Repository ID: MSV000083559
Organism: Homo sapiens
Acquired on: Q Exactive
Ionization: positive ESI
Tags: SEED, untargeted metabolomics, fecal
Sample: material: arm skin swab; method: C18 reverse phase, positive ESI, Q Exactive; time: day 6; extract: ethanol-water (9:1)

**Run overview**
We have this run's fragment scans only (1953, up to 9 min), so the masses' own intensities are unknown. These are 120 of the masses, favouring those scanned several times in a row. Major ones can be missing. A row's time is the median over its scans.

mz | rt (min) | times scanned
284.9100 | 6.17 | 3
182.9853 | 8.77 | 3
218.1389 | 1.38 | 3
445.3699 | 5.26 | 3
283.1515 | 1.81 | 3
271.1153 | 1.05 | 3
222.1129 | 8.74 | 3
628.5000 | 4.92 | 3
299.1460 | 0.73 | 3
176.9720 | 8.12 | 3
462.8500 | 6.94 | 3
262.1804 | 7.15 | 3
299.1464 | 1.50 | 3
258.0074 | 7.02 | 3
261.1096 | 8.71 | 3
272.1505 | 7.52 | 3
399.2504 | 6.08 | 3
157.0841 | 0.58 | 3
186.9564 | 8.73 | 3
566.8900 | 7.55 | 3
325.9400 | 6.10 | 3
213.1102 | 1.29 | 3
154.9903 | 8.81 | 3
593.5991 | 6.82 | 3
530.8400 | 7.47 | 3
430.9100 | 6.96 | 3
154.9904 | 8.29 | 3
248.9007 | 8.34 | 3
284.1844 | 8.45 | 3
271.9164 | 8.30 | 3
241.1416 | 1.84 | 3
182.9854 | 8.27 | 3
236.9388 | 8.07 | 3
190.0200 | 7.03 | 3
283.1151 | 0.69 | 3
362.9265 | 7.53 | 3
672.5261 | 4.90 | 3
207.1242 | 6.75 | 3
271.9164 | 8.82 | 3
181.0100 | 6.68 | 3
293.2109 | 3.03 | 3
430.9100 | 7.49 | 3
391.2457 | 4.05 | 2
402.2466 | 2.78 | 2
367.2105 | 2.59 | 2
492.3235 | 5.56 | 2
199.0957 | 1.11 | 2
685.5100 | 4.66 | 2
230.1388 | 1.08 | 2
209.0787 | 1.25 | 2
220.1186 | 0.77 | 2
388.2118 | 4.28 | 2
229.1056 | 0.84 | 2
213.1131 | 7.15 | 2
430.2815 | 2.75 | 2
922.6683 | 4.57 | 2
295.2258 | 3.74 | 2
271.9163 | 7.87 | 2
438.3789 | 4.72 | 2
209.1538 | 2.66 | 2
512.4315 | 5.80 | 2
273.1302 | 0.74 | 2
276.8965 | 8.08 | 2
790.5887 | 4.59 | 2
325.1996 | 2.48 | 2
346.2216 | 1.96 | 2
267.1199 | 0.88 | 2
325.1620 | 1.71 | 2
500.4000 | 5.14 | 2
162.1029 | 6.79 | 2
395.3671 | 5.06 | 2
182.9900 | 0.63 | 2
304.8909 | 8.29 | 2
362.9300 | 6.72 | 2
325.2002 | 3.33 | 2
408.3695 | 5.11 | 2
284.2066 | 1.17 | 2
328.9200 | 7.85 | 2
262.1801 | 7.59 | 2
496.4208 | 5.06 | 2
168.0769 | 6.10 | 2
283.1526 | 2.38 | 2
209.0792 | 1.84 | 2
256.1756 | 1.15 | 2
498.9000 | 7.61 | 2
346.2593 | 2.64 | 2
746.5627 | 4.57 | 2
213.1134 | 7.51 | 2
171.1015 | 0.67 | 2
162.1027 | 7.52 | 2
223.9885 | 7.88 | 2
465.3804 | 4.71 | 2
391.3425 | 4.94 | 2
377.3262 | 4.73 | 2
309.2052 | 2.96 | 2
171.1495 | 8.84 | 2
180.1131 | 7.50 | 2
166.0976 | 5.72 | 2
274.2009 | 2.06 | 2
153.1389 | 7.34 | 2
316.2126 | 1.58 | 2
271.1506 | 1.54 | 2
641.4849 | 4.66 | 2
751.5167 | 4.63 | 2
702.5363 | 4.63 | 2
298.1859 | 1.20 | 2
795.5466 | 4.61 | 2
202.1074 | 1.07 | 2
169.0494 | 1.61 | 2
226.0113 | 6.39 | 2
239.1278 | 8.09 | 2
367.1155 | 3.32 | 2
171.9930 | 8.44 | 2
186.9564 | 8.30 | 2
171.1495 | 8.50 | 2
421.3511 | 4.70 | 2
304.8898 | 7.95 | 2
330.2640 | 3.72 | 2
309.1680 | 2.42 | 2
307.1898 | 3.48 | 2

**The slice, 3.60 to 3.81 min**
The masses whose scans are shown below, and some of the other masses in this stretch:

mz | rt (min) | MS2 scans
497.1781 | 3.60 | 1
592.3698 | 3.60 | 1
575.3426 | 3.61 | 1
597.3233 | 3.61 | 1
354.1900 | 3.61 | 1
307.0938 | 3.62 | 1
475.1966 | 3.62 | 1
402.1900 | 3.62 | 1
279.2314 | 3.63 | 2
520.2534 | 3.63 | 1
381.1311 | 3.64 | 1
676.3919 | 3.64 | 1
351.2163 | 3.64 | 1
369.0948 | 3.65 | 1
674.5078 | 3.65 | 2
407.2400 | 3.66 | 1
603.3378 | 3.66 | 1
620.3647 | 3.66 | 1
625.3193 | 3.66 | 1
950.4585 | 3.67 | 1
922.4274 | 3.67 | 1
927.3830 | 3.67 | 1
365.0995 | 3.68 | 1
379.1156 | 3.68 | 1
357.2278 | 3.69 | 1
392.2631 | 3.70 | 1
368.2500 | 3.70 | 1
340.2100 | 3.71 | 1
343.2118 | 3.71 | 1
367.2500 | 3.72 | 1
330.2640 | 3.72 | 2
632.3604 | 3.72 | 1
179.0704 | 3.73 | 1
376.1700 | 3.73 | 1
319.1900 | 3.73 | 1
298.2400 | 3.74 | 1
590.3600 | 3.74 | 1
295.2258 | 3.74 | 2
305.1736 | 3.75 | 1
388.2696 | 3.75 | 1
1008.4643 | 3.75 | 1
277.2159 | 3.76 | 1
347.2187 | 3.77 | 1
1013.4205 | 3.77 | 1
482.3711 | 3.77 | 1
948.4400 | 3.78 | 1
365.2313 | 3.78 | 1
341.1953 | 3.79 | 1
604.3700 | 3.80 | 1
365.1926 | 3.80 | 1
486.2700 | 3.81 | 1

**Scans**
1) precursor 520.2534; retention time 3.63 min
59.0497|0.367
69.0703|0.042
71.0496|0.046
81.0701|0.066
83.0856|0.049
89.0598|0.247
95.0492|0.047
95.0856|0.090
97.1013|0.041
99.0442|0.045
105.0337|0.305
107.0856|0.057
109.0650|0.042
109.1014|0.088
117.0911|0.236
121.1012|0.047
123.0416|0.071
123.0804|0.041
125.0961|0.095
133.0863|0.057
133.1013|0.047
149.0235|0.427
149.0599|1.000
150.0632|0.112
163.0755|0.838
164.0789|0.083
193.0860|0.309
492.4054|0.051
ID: Best ion formula, uncertain: C27H38NO9+. (p = 0.56).
Annotated peaks: 193.0860 C11H13O3+; 163.0755 C10H11O2+; 149.0599 C9H9O2+; 149.0235 C8H5O3+; 133.1013 C10H13+; 133.0863 C6H13O3+; 125.0961 C8H13O+; 123.0804 C8H11O+; 121.1012 C9H13+; 117.0911 C6H13O2+; 109.1014 C8H13+; 109.0650 C7H9O+; 107.0856 C8H11+; 105.0337 C7H5O+; 99.0442 C5H7O2+; 97.1013 C7H13+; 95.0856 C7H11+; 95.0492 C6H7O+; 89.0598 C4H9O2+; 83.0856 C6H11+; 81.0701 C6H9+; 71.0496 C4H7O+; 69.0703 C5H9+; 59.0497 C3H7O+

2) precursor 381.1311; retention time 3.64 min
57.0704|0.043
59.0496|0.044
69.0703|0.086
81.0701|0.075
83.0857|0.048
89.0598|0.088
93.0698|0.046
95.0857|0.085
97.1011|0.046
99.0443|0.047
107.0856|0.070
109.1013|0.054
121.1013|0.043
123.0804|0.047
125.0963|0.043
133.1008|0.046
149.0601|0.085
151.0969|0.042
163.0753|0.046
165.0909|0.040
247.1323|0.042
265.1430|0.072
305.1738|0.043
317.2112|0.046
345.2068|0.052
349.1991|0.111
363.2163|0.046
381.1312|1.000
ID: C20H22NaO6+; most likely C20H22O6 as [M+Na]+. No structure assigned. (p = 0.77).
Annotated peaks: 381.1312 precursor; 165.0909 C10H13O2+; 163.0753 C10H11O2+; 151.0969 C6H15O4+; 149.0601 C9H9O2+; 133.1008 C10H13+; 125.0963 C8H13O+; 123.0804 C8H11O+; 121.1013 C9H13+; 109.1013 C8H13+; 107.0856 C8H11+; 99.0443 C5H7O2+; 97.1011 C7H13+; 95.0857 C7H11+; 93.0698 C7H9+; 89.0598 C4H9O2+; 83.0857 C6H11+; 81.0701 C6H9+; 69.0703 C5H9+; 59.0496 C3H7O+; 57.0704 C4H9+

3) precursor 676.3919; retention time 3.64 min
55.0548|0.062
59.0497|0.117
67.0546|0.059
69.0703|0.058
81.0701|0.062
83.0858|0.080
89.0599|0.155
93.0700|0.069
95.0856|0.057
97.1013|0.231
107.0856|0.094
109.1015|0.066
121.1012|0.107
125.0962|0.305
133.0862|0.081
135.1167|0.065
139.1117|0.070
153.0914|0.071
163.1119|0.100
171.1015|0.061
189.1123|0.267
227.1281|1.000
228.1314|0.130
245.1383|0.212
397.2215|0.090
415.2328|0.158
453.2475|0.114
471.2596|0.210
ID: Formula candidates: C33H58NO13+ 0.19. Fragments with one fitting formula: 135.1167 C10H15+, 121.1012 C9H13+, 109.1015 C8H13+, 107.0856 C8H11+, 97.1013 C7H13+, 95.0856 C7H11+, 93.0700 C7H9+, 89.0599 C4H9O2+, 83.0858 C6H11+, 81.0701 C6H9+, 69.0703 C5H9+, 67.0546 C5H7+, 59.0497 C3H7O+, 55.0548 C4H7+. Commonly read as 89.0599 (polyethylene glycol unit), though other structures fit.

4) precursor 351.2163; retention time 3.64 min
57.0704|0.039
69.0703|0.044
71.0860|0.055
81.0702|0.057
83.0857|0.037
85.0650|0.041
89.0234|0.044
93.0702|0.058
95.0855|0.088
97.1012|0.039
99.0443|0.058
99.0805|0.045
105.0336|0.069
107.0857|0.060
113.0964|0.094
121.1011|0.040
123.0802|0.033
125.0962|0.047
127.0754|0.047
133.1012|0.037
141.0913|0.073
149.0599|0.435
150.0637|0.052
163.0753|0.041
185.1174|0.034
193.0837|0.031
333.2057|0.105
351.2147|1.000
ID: Composition C20H31O5+; not identified further. A better scan would help confirm this. (p = 0.92).
Annotated peaks: 351.2147 precursor; 333.2057 C20H29O4+ (loss of H2O); 185.1174 C10H17O3+; 163.0753 C10H11O2+; 149.0599 C9H9O2+; 141.0913 C8H13O2+; 133.1012 C10H13+; 127.0754 C7H11O2+; 125.0962 C8H13O+; 123.0802 C8H11O+; 121.1011 C9H13+; 113.0964 C7H13O+; 107.0857 C8H11+; 105.0336 C7H5O+; 99.0805 C6H11O+; 99.0443 C5H7O2+; 97.1012 C7H13+; 95.0855 C7H11+; 93.0702 C7H9+; 89.0234 C3H5O3+; 85.0650 C5H9O+; 83.0857 C6H11+; 81.0702 C6H9+; 71.0860 C5H11+; 69.0703 C5H9+; 57.0704 C4H9+

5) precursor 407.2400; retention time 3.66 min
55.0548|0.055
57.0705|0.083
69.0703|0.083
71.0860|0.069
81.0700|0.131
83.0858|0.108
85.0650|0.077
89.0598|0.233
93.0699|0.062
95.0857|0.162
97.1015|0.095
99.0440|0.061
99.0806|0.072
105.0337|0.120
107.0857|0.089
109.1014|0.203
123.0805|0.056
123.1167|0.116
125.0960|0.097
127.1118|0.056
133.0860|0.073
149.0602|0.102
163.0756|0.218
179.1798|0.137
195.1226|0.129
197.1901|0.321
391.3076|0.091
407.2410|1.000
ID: Best ion formula, uncertain: C21H36NaO6+. (p = 0.64).
Annotated peaks: 407.2410 precursor; 197.1901 C13H25O+; 195.1226 C8H19O5+; 179.1798 C13H23+; 163.0756 C10H11O2+; 149.0602 C9H9O2+; 127.1118 C8H15O+; 125.0960 C8H13O+; 123.1167 C9H15+; 123.0805 C8H11O+; 109.1014 C8H13+; 107.0857 C8H11+; 105.0337 C7H5O+; 99.0806 C6H11O+; 99.0440 C5H7O2+; 97.1015 C7H13+; 95.0857 C7H11+; 93.0699 C7H9+; 85.0650 C5H9O+; 83.0858 C6H11+; 81.0700 C6H9+; 71.0860 C5H11+; 69.0703 C5H9+; 57.0705 C4H9+; 55.0548 C4H7+

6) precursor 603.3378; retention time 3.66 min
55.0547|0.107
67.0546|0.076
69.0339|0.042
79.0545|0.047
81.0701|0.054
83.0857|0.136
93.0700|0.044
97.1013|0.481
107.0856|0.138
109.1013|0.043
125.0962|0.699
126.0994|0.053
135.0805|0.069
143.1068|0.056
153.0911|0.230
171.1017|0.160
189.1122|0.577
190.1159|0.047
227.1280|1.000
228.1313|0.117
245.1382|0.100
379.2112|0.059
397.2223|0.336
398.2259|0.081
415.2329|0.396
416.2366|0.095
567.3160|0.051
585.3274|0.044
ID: Best ion formula, uncertain: C30H51O12+.
Annotated peaks: 585.3274 C30H49O11+ (loss of H2O); 567.3160 C30H47O10+ (loss of 2 H2O); 415.2329 C21H35O8+; 397.2223 C21H33O7+; 379.2112 C21H31O6+; 245.1382 C12H21O5+; 227.1280 C12H19O4+; 189.1122 C9H17O4+; 171.1017 C9H15O3+; 153.0911 C9H13O2+; 143.1068 C8H15O2+; 135.0805 C9H11O+; 125.0962 C8H13O+; 109.1013 C8H13+; 107.0856 C8H11+; 97.1013 C7H13+; 93.0700 C7H9+; 83.0857 C6H11+; 81.0701 C6H9+; 79.0545 C6H7+; 69.0339 C4H5O+; 67.0546 C5H7+; 55.0547 C4H7+

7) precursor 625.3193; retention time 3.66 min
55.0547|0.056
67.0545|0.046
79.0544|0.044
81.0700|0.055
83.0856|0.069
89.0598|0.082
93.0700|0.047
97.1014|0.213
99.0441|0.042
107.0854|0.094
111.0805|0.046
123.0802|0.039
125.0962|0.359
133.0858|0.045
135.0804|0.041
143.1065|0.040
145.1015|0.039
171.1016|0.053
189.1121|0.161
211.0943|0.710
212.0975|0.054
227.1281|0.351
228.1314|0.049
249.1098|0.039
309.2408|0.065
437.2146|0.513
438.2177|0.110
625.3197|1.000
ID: Best ion formula, uncertain: C30H50NaO12+.
Annotated peaks: 625.3197 precursor; 249.1098 C12H18NaO4+; 227.1281 C12H19O4+; 211.0943 C9H16NaO4+; 189.1121 C9H17O4+; 171.1016 C9H15O3+; 145.1015 C11H13+; 143.1065 C8H15O2+; 135.0804 C9H11O+; 133.0858 C6H13O3+; 125.0962 C8H13O+; 123.0802 C8H11O+; 111.0805 C7H11O+; 107.0854 C8H11+; 99.0441 C5H7O2+; 97.1014 C7H13+; 93.0700 C7H9+; 89.0598 C4H9O2+; 83.0856 C6H11+; 81.0700 C6H9+; 79.0544 C6H7+; 67.0545 C5H7+; 55.0547 C4H7+

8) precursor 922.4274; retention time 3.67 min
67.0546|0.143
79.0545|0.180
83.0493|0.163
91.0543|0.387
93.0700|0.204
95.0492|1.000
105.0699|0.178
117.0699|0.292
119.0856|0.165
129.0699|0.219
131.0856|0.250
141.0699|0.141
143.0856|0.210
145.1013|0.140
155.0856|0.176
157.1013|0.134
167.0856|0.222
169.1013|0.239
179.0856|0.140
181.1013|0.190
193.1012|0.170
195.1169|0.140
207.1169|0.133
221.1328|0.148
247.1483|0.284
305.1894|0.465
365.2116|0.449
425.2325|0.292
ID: Fragments with one fitting formula: 169.1013 C13H13+, 157.1013 C12H13+, 155.0856 C12H11+, 145.1013 C11H13+, 143.0856 C11H11+, 141.0699 C11H9+, 131.0856 C10H11+, 129.0699 C10H9+, 119.0856 C9H11+, 117.0699 C9H9+, 105.0699 C8H9+, 93.0700 C7H9+, 91.0543 C7H7+, 79.0545 C6H7+, 67.0546 C5H7+. Commonly read as 91.0543 (benzyl or tropylium), though other structures fit.

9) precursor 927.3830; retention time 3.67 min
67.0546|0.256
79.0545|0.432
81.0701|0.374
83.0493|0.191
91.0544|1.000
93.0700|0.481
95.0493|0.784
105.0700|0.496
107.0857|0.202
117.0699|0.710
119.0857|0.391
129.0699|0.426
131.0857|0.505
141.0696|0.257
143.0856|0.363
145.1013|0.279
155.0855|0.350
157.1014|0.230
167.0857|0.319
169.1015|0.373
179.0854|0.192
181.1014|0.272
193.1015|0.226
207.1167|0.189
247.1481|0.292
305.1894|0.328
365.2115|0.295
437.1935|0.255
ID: Fragments with one fitting formula: 169.1015 C13H13+, 157.1014 C12H13+, 155.0855 C12H11+, 145.1013 C11H13+, 143.0856 C11H11+, 141.0696 C11H9+, 131.0857 C10H11+, 129.0699 C10H9+, 119.0857 C9H11+, 117.0699 C9H9+, 107.0857 C8H11+, 105.0700 C8H9+, 93.0700 C7H9+, 91.0544 C7H7+, 81.0701 C6H9+, 79.0545 C6H7+, 67.0546 C5H7+. Commonly read as 91.0544 (benzyl or tropylium), though other structures fit.

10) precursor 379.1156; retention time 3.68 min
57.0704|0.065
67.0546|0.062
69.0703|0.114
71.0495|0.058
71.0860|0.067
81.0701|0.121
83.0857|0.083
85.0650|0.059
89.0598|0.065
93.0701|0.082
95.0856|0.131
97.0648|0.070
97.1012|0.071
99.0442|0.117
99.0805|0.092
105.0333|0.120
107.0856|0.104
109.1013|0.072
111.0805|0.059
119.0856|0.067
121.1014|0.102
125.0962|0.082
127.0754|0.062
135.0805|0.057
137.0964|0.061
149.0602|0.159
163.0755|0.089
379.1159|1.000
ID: C20H20NaO6+; most likely C20H20O6 as [M+Na]+. No structure assigned. (p = 0.76).
Annotated peaks: 379.1159 precursor; 163.0755 C10H11O2+; 149.0602 C9H9O2+; 137.0964 C9H13O+; 135.0805 C9H11O+; 127.0754 C7H11O2+; 125.0962 C8H13O+; 121.1014 C9H13+; 119.0856 C9H11+; 111.0805 C7H11O+; 109.1013 C8H13+; 107.0856 C8H11+; 105.0333 C7H5O+; 99.0805 C6H11O+; 99.0442 C5H7O2+; 97.1012 C7H13+; 97.0648 C6H9O+; 95.0856 C7H11+; 93.0701 C7H9+; 89.0598 C4H9O2+; 85.0650 C5H9O+; 83.0857 C6H11+; 81.0701 C6H9+; 71.0860 C5H11+; 71.0495 C4H7O+; 69.0703 C5H9+; 67.0546 C5H7+; 57.0704 C4H9+

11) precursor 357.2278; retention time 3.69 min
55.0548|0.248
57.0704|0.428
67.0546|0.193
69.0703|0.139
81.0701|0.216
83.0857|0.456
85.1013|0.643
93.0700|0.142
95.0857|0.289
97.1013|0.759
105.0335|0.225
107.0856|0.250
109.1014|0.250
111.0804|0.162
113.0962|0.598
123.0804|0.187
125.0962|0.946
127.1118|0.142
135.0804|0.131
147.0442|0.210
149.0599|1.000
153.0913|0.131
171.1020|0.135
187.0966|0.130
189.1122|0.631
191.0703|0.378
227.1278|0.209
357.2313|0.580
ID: Formula candidates: C19H33O6+ 0.73. If right, neutral C19H32O6, [M+H]+. If C19H33O6+: fragment formulas: 227.1278 C12H19O4+, 191.0703 C11H11O3+, 189.1122 C9H17O4+, 187.0966 C9H15O4+, 171.1020 C9H15O3+, 153.0913 C9H13O2+, 149.0599 C9H9O2+, 147.0442 C9H7O2+, 135.0804 C9H11O+, 127.1118 C8H15O+, 125.0962 C8H13O+, 123.0804 C8H11O+, 113.0962 C7H13O+, 111.0804 C7H11O+, 109.1014 C8H13+, 107.0856 C8H11+, 105.0335 C7H5O+, 97.1013 C7H13+, 95.0857 C7H11+, 93.0700 C7H9+, 85.1013 C6H13+, 83.0857 C6H11+, 81.0701 C6H9+, 69.0703 C5H9+, 67.0546 C5H7+, 57.0704 C4H9+, 55.0548 C4H7+.

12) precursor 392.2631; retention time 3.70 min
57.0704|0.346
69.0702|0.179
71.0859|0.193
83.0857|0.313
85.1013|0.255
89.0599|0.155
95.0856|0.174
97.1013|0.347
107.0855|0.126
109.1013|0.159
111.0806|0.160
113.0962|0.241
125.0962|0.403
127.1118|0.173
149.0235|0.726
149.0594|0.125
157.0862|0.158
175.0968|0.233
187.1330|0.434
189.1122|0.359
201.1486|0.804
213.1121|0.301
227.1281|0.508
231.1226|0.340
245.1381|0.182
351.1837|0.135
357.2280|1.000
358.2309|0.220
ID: Best ion formula, uncertain: C19H38NO7+.
Annotated peaks: 357.2280 C19H33O6+ (loss of H2O + NH3); 245.1381 C12H21O5+; 231.1226 C11H19O5+; 213.1121 C11H17O4+; 201.1486 C11H21O3+; 189.1122 C9H17O4+; 187.1330 C10H19O3+; 175.0968 C8H15O4+; 157.0862 C8H13O3+; 149.0594 C9H9O2+; 149.0235 C8H5O3+; 127.1118 C8H15O+; 125.0962 C8H13O+; 113.0962 C7H13O+; 111.0806 C7H11O+; 109.1013 C8H13+; 107.0855 C8H11+; 97.1013 C7H13+; 95.0856 C7H11+; 89.0599 C4H9O2+; 85.1013 C6H13+; 83.0857 C6H11+; 71.0859 C5H11+; 69.0702 C5H9+; 57.0704 C4H9+

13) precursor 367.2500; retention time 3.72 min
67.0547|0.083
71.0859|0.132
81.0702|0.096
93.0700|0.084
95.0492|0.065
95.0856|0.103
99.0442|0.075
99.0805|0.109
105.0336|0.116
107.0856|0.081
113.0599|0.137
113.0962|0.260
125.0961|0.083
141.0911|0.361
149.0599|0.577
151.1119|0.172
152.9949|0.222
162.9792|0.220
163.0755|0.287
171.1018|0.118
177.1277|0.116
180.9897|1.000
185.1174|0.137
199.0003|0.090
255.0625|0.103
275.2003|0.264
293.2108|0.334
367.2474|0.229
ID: C21H35O5+; most likely C21H34O5 as [M+H]+. No structure assigned. A better scan would help confirm this. (p = 0.77).
Annotated peaks: 367.2474 precursor; 293.2108 C18H29O3+ (loss of C3H6O2); 275.2003 C18H27O2+ (loss of C3H8O3); 185.1174 C10H17O3+; 177.1277 C12H17O+; 171.1018 C9H15O3+; 163.0755 C10H11O2+; 151.1119 C10H15O+; 149.0599 C9H9O2+; 141.0911 C8H13O2+; 125.0961 C8H13O+; 113.0962 C7H13O+; 113.0599 C6H9O2+; 107.0856 C8H11+; 105.0336 C7H5O+; 99.0805 C6H11O+; 99.0442 C5H7O2+; 95.0856 C7H11+; 95.0492 C6H7O+; 93.0700 C7H9+; 81.0702 C6H9+; 71.0859 C5H11+; 67.0547 C5H7+

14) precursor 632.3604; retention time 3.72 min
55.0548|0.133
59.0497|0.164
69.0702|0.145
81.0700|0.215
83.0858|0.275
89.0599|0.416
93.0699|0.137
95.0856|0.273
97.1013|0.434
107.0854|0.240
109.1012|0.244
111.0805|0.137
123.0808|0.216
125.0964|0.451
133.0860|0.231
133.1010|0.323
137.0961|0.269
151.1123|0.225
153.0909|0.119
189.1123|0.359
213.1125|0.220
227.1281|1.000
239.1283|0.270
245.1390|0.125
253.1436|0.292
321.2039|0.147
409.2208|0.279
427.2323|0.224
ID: Fragments with one fitting formula: 151.1123 C10H15O+, 133.1010 C10H13+, 123.0808 C8H11O+, 109.1012 C8H13+, 107.0854 C8H11+, 97.1013 C7H13+, 95.0856 C7H11+, 93.0699 C7H9+, 89.0599 C4H9O2+, 83.0858 C6H11+, 81.0700 C6H9+, 69.0702 C5H9+, 59.0497 C3H7O+, 55.0548 C4H7+. Commonly read as 89.0599 (polyethylene glycol unit), though other structures fit.

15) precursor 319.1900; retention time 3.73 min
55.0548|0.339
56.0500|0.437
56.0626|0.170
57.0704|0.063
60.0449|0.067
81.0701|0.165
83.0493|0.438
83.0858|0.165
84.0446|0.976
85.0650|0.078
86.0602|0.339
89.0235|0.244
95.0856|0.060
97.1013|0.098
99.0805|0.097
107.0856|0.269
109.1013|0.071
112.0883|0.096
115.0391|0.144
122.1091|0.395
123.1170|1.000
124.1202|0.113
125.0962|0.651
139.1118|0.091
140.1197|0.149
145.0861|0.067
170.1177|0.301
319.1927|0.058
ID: Best ion formula, uncertain: C19H27O4+. A better scan would help confirm this. (p = 0.69).
Annotated peaks: 319.1927 precursor; 145.0861 C7H13O3+; 139.1118 C9H15O+; 125.0962 C8H13O+; 123.1170 C9H15+; 115.0391 C5H7O3+; 109.1013 C8H13+; 107.0856 C8H11+; 99.0805 C6H11O+; 97.1013 C7H13+; 95.0856 C7H11+; 89.0235 C3H5O3+; 85.0650 C5H9O+; 83.0858 C6H11+; 83.0493 C5H7O+; 81.0701 C6H9+; 57.0704 C4H9+; 55.0548 C4H7+

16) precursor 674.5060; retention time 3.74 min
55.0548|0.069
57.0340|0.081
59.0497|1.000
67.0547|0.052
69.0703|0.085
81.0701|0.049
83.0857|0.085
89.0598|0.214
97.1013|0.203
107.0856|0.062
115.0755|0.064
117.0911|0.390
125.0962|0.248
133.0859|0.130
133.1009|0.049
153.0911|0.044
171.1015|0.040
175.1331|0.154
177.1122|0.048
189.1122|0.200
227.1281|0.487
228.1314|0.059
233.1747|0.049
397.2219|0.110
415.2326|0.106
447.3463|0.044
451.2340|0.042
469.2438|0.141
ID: Likely PPG (11), CC(O)COC(C)COC(C)COC(C)COC(C)COC(C)COC(C)COC(C)COC(C)COC(C)COC(C)CO (C33H68O12, [M+NH4]+). (p = 0.88). Class: Organooxygen compounds.
Ranked candidates for C33H68O12 [M+NH4]+: PPG (11), CC(O)COC(C)COC(C)COC(C)COC(C)COC(C)COC(C)COC(C)COC(C)COC(C)COC(C)CO (88%); none of these (12%)
Annotated peaks: 233.1747 C12H25O4+; 227.1281 C12H19O4+; 189.1122 C9H17O4+; 177.1122 C8H17O4+; 175.1331 C9H19O3+; 171.1015 C9H15O3+; 153.0911 C9H13O2+; 133.1009 C10H13+; 133.0859 C6H13O3+; 125.0962 C8H13O+; 117.0911 C6H13O2+; 115.0755 C6H11O2+; 107.0856 C8H11+; 97.1013 C7H13+; 89.0598 C4H9O2+ from *COC(C)CO; 83.0857 C6H11+; 81.0701 C6H9+; 69.0703 C5H9+; 67.0547 C5H7+; 59.0497 C3H7O+; 57.0340 C3H5O+; 55.0548 C4H7+

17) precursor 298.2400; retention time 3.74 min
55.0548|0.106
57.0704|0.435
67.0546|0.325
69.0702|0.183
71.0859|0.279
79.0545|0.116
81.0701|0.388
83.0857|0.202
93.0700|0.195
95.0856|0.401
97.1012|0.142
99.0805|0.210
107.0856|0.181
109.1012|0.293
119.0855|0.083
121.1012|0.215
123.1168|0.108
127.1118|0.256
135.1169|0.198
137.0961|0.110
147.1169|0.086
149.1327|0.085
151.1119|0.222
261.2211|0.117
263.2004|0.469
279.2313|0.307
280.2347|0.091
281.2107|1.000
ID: Fragments with one fitting formula: 97.1012 C7H13+, 95.0856 C7H11+, 93.0700 C7H9+, 83.0857 C6H11+, 81.0701 C6H9+, 79.0545 C6H7+, 71.0859 C5H11+, 69.0702 C5H9+, 67.0546 C5H7+, 57.0704 C4H9+, 55.0548 C4H7+.

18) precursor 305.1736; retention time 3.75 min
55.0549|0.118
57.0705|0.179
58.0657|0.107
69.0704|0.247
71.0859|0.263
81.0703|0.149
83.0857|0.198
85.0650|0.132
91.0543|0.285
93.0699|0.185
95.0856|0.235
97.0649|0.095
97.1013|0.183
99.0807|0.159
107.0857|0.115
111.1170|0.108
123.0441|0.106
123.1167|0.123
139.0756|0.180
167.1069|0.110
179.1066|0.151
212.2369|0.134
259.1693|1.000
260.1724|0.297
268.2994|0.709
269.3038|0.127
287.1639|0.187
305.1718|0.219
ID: Best ion formula, uncertain: C18H25O4+. (p = 0.56).
Annotated peaks: 305.1718 precursor; 287.1639 C18H23O3+ (loss of H2O); 259.1693 C17H23O2+ (loss of CH2O2); 179.1066 C11H15O2+; 167.1069 C10H15O2+; 139.0756 C8H11O2+; 123.1167 C9H15+; 123.0441 C7H7O2+; 111.1170 C8H15+; 107.0857 C8H11+; 99.0807 C6H11O+; 97.1013 C7H13+; 97.0649 C6H9O+; 95.0856 C7H11+; 93.0699 C7H9+; 91.0543 C7H7+; 85.0650 C5H9O+; 83.0857 C6H11+; 81.0703 C6H9+; 71.0859 C5H11+; 69.0704 C5H9+; 57.0705 C4H9+; 55.0549 C4H7+

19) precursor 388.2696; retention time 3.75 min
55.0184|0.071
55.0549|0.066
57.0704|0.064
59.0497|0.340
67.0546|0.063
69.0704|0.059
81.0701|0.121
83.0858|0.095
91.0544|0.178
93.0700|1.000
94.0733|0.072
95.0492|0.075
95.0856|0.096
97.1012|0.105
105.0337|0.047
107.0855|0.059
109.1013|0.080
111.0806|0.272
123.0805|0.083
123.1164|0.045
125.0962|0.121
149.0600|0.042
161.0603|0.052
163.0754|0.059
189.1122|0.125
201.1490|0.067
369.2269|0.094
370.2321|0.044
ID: C20H38NO6+; most likely C20H34O6 as [M+NH4]+. No structure assigned. (p = 0.83).
Annotated peaks: 201.1490 C11H21O3+; 189.1122 C9H17O4+; 163.0754 C10H11O2+; 161.0603 C10H9O2+; 149.0600 C9H9O2+; 125.0962 C8H13O+; 123.1164 C9H15+; 123.0805 C8H11O+; 111.0806 C7H11O+; 109.1013 C8H13+; 107.0855 C8H11+; 105.0337 C7H5O+; 97.1012 C7H13+; 95.0856 C7H11+; 95.0492 C6H7O+; 93.0700 C7H9+; 91.0544 C7H7+; 83.0858 C6H11+; 81.0701 C6H9+; 69.0704 C5H9+; 67.0546 C5H7+; 59.0497 C3H7O+; 57.0704 C4H9+; 55.0549 C4H7+; 55.0184 C3H3O+

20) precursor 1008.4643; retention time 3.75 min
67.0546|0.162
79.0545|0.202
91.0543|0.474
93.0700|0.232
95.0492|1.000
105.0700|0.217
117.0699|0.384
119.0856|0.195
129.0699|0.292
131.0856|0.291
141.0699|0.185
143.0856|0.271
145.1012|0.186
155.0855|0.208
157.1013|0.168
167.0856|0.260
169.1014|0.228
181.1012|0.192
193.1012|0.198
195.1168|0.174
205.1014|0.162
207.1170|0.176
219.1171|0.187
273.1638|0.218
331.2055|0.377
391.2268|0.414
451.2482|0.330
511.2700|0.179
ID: Fragments with one fitting formula: 169.1014 C13H13+, 157.1013 C12H13+, 155.0855 C12H11+, 145.1012 C11H13+, 143.0856 C11H11+, 141.0699 C11H9+, 131.0856 C10H11+, 129.0699 C10H9+, 119.0856 C9H11+, 117.0699 C9H9+, 105.0700 C8H9+, 93.0700 C7H9+, 91.0543 C7H7+, 79.0545 C6H7+, 67.0546 C5H7+. Commonly read as 91.0543 (benzyl or tropylium), though other structures fit.

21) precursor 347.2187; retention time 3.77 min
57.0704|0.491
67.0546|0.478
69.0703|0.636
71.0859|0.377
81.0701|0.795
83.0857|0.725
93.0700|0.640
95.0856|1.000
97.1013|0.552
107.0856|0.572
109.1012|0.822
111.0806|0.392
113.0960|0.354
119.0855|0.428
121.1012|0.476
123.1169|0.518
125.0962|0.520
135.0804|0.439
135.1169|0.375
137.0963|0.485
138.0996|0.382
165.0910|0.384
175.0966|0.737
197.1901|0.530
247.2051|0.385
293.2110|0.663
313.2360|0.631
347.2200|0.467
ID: C19H32NaO4+; most likely C19H32O4 as [M+Na]+. No structure assigned. A better scan would help confirm this. (p = 0.75).
Annotated peaks: 347.2200 precursor; 293.2110 C18H29O3+ (loss of CH3NaO); 247.2051 C17H27O+; 197.1901 C13H25O+; 175.0966 C8H15O4+; 165.0910 C10H13O2+; 137.0963 C9H13O+; 135.1169 C10H15+; 135.0804 C9H11O+; 125.0962 C8H13O+; 123.1169 C9H15+; 121.1012 C9H13+; 119.0855 C9H11+; 113.0960 C7H13O+; 111.0806 C7H11O+; 109.1012 C8H13+; 107.0856 C8H11+; 97.1013 C7H13+; 95.0856 C7H11+; 93.0700 C7H9+; 83.0857 C6H11+; 81.0701 C6H9+; 71.0859 C5H11+; 69.0703 C5H9+; 67.0546 C5H7+; 57.0704 C4H9+

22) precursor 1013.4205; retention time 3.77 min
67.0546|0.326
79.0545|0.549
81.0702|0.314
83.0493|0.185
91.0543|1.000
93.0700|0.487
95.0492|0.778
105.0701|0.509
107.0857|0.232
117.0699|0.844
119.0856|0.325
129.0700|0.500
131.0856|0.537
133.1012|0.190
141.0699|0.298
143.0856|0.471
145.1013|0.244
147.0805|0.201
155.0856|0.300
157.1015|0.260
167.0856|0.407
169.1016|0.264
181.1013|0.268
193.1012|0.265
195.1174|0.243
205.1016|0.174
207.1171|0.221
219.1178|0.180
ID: Fragments with one fitting formula: 169.1016 C13H13+, 157.1015 C12H13+, 155.0856 C12H11+, 145.1013 C11H13+, 143.0856 C11H11+, 141.0699 C11H9+, 133.1012 C10H13+, 131.0856 C10H11+, 129.0700 C10H9+, 119.0856 C9H11+, 117.0699 C9H9+, 107.0857 C8H11+, 105.0701 C8H9+, 93.0700 C7H9+, 91.0543 C7H7+, 81.0702 C6H9+, 79.0545 C6H7+, 67.0546 C5H7+. Commonly read as 91.0543 (benzyl or tropylium), though other structures fit.

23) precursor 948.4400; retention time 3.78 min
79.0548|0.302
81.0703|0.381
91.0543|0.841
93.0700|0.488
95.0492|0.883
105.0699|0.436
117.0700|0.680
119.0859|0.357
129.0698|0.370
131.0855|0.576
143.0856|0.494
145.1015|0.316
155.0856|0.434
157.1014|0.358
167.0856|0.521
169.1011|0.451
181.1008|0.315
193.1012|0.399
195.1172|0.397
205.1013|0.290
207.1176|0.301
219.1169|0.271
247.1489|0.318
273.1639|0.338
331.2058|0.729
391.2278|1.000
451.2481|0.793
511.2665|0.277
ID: Fragments with one fitting formula: 169.1011 C13H13+, 157.1014 C12H13+, 155.0856 C12H11+, 145.1015 C11H13+, 143.0856 C11H11+, 131.0855 C10H11+, 129.0698 C10H9+, 119.0859 C9H11+, 117.0700 C9H9+, 105.0699 C8H9+, 93.0700 C7H9+, 91.0543 C7H7+, 81.0703 C6H9+, 79.0548 C6H7+. Commonly read as 91.0543 (benzyl or tropylium), though other structures fit.

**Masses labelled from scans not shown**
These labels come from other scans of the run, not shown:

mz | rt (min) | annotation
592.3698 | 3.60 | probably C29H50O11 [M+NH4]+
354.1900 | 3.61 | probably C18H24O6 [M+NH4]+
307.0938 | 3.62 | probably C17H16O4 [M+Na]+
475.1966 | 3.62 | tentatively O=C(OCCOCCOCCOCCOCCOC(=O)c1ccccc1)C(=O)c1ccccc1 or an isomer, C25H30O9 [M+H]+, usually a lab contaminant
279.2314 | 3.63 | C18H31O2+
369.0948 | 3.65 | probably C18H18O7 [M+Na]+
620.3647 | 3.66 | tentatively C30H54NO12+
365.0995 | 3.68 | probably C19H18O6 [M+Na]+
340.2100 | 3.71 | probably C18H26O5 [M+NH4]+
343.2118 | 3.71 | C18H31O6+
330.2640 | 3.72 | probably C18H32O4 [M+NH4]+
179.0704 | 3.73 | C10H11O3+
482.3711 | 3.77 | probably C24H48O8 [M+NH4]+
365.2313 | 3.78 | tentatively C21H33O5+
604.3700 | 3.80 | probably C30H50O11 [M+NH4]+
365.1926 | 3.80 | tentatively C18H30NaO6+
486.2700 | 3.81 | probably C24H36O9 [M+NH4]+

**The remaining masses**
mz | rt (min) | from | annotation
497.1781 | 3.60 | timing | probably [M+Na]+ of the molecule that gives 475.1966 (C25H30O9), usually a lab contaminant
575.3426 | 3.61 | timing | probably [M+H]+ of the molecule that gives 592.3698 (C29H50O11)
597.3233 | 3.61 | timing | probably [M+Na]+ of the molecule that gives 592.3698 (C29H50O11)
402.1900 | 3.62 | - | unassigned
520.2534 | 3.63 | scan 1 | tentatively C27H38NO9+
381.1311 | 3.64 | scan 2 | probably C20H22O6 [M+Na]+
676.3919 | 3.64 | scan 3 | unassigned
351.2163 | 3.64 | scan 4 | probably C20H31O5+
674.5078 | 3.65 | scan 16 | likely PPG (11), C33H68O12 [M+NH4]+, usually a lab contaminant
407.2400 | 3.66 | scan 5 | tentatively C21H36NaO6+
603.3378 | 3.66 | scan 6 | tentatively C30H51O12+
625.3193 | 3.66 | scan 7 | tentatively C30H50NaO12+
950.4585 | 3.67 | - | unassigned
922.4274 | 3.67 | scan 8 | unassigned
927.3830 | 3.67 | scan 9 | unassigned
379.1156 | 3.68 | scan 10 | probably C20H20O6 [M+Na]+
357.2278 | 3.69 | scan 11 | unassigned
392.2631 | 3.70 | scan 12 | tentatively C19H38NO7+
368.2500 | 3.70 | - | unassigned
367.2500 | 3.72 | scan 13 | probably C21H34O5 [M+H]+
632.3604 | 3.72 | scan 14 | unassigned
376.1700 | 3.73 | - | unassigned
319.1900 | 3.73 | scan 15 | tentatively C19H27O4+
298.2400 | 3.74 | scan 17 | unassigned
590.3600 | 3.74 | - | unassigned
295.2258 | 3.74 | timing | probably [M+H-H2O]+ of the molecule that gives 330.2640 (C18H32O4)
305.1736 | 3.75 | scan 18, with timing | probably [M+H-H2O]+ of the molecule that gives 340.2100 (C18H26O5)
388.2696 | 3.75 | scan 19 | probably C20H34O6 [M+NH4]+
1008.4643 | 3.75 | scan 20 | unassigned
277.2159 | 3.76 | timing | probably [M+H-2H2O]+ of the molecule that gives 330.2640 (C18H32O4)
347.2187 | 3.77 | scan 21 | probably C19H32O4 [M+Na]+
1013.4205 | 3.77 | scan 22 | unassigned
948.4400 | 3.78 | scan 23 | unassigned
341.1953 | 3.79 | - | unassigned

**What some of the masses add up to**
- At 3.60 min, 3 masses probably come from one molecule, C29H50O11: 592.3698 [M+NH4]+, 575.3426 [M+H]+ and 597.3233 [M+Na]+.
- At 3.62 min, 2 masses probably come from one molecule, tentatively O=C(OCCOCCOCCOCCOCCOC(=O)c1ccccc1)C(=O)c1ccccc1 or an isomer (C25H30O9), usually a lab contaminant: 475.1966 [M+H]+ and 497.1781 [M+Na]+.
- At 3.71 min, 2 masses probably come from one molecule, C18H26O5: 340.2100 [M+NH4]+ and 305.1736 [M+H-H2O]+.
- At 3.72 min, 3 masses probably come from one molecule, C18H32O4: 330.2640 [M+NH4]+, 295.2258 [M+H-H2O]+ and 277.2159 [M+H-2H2O]+.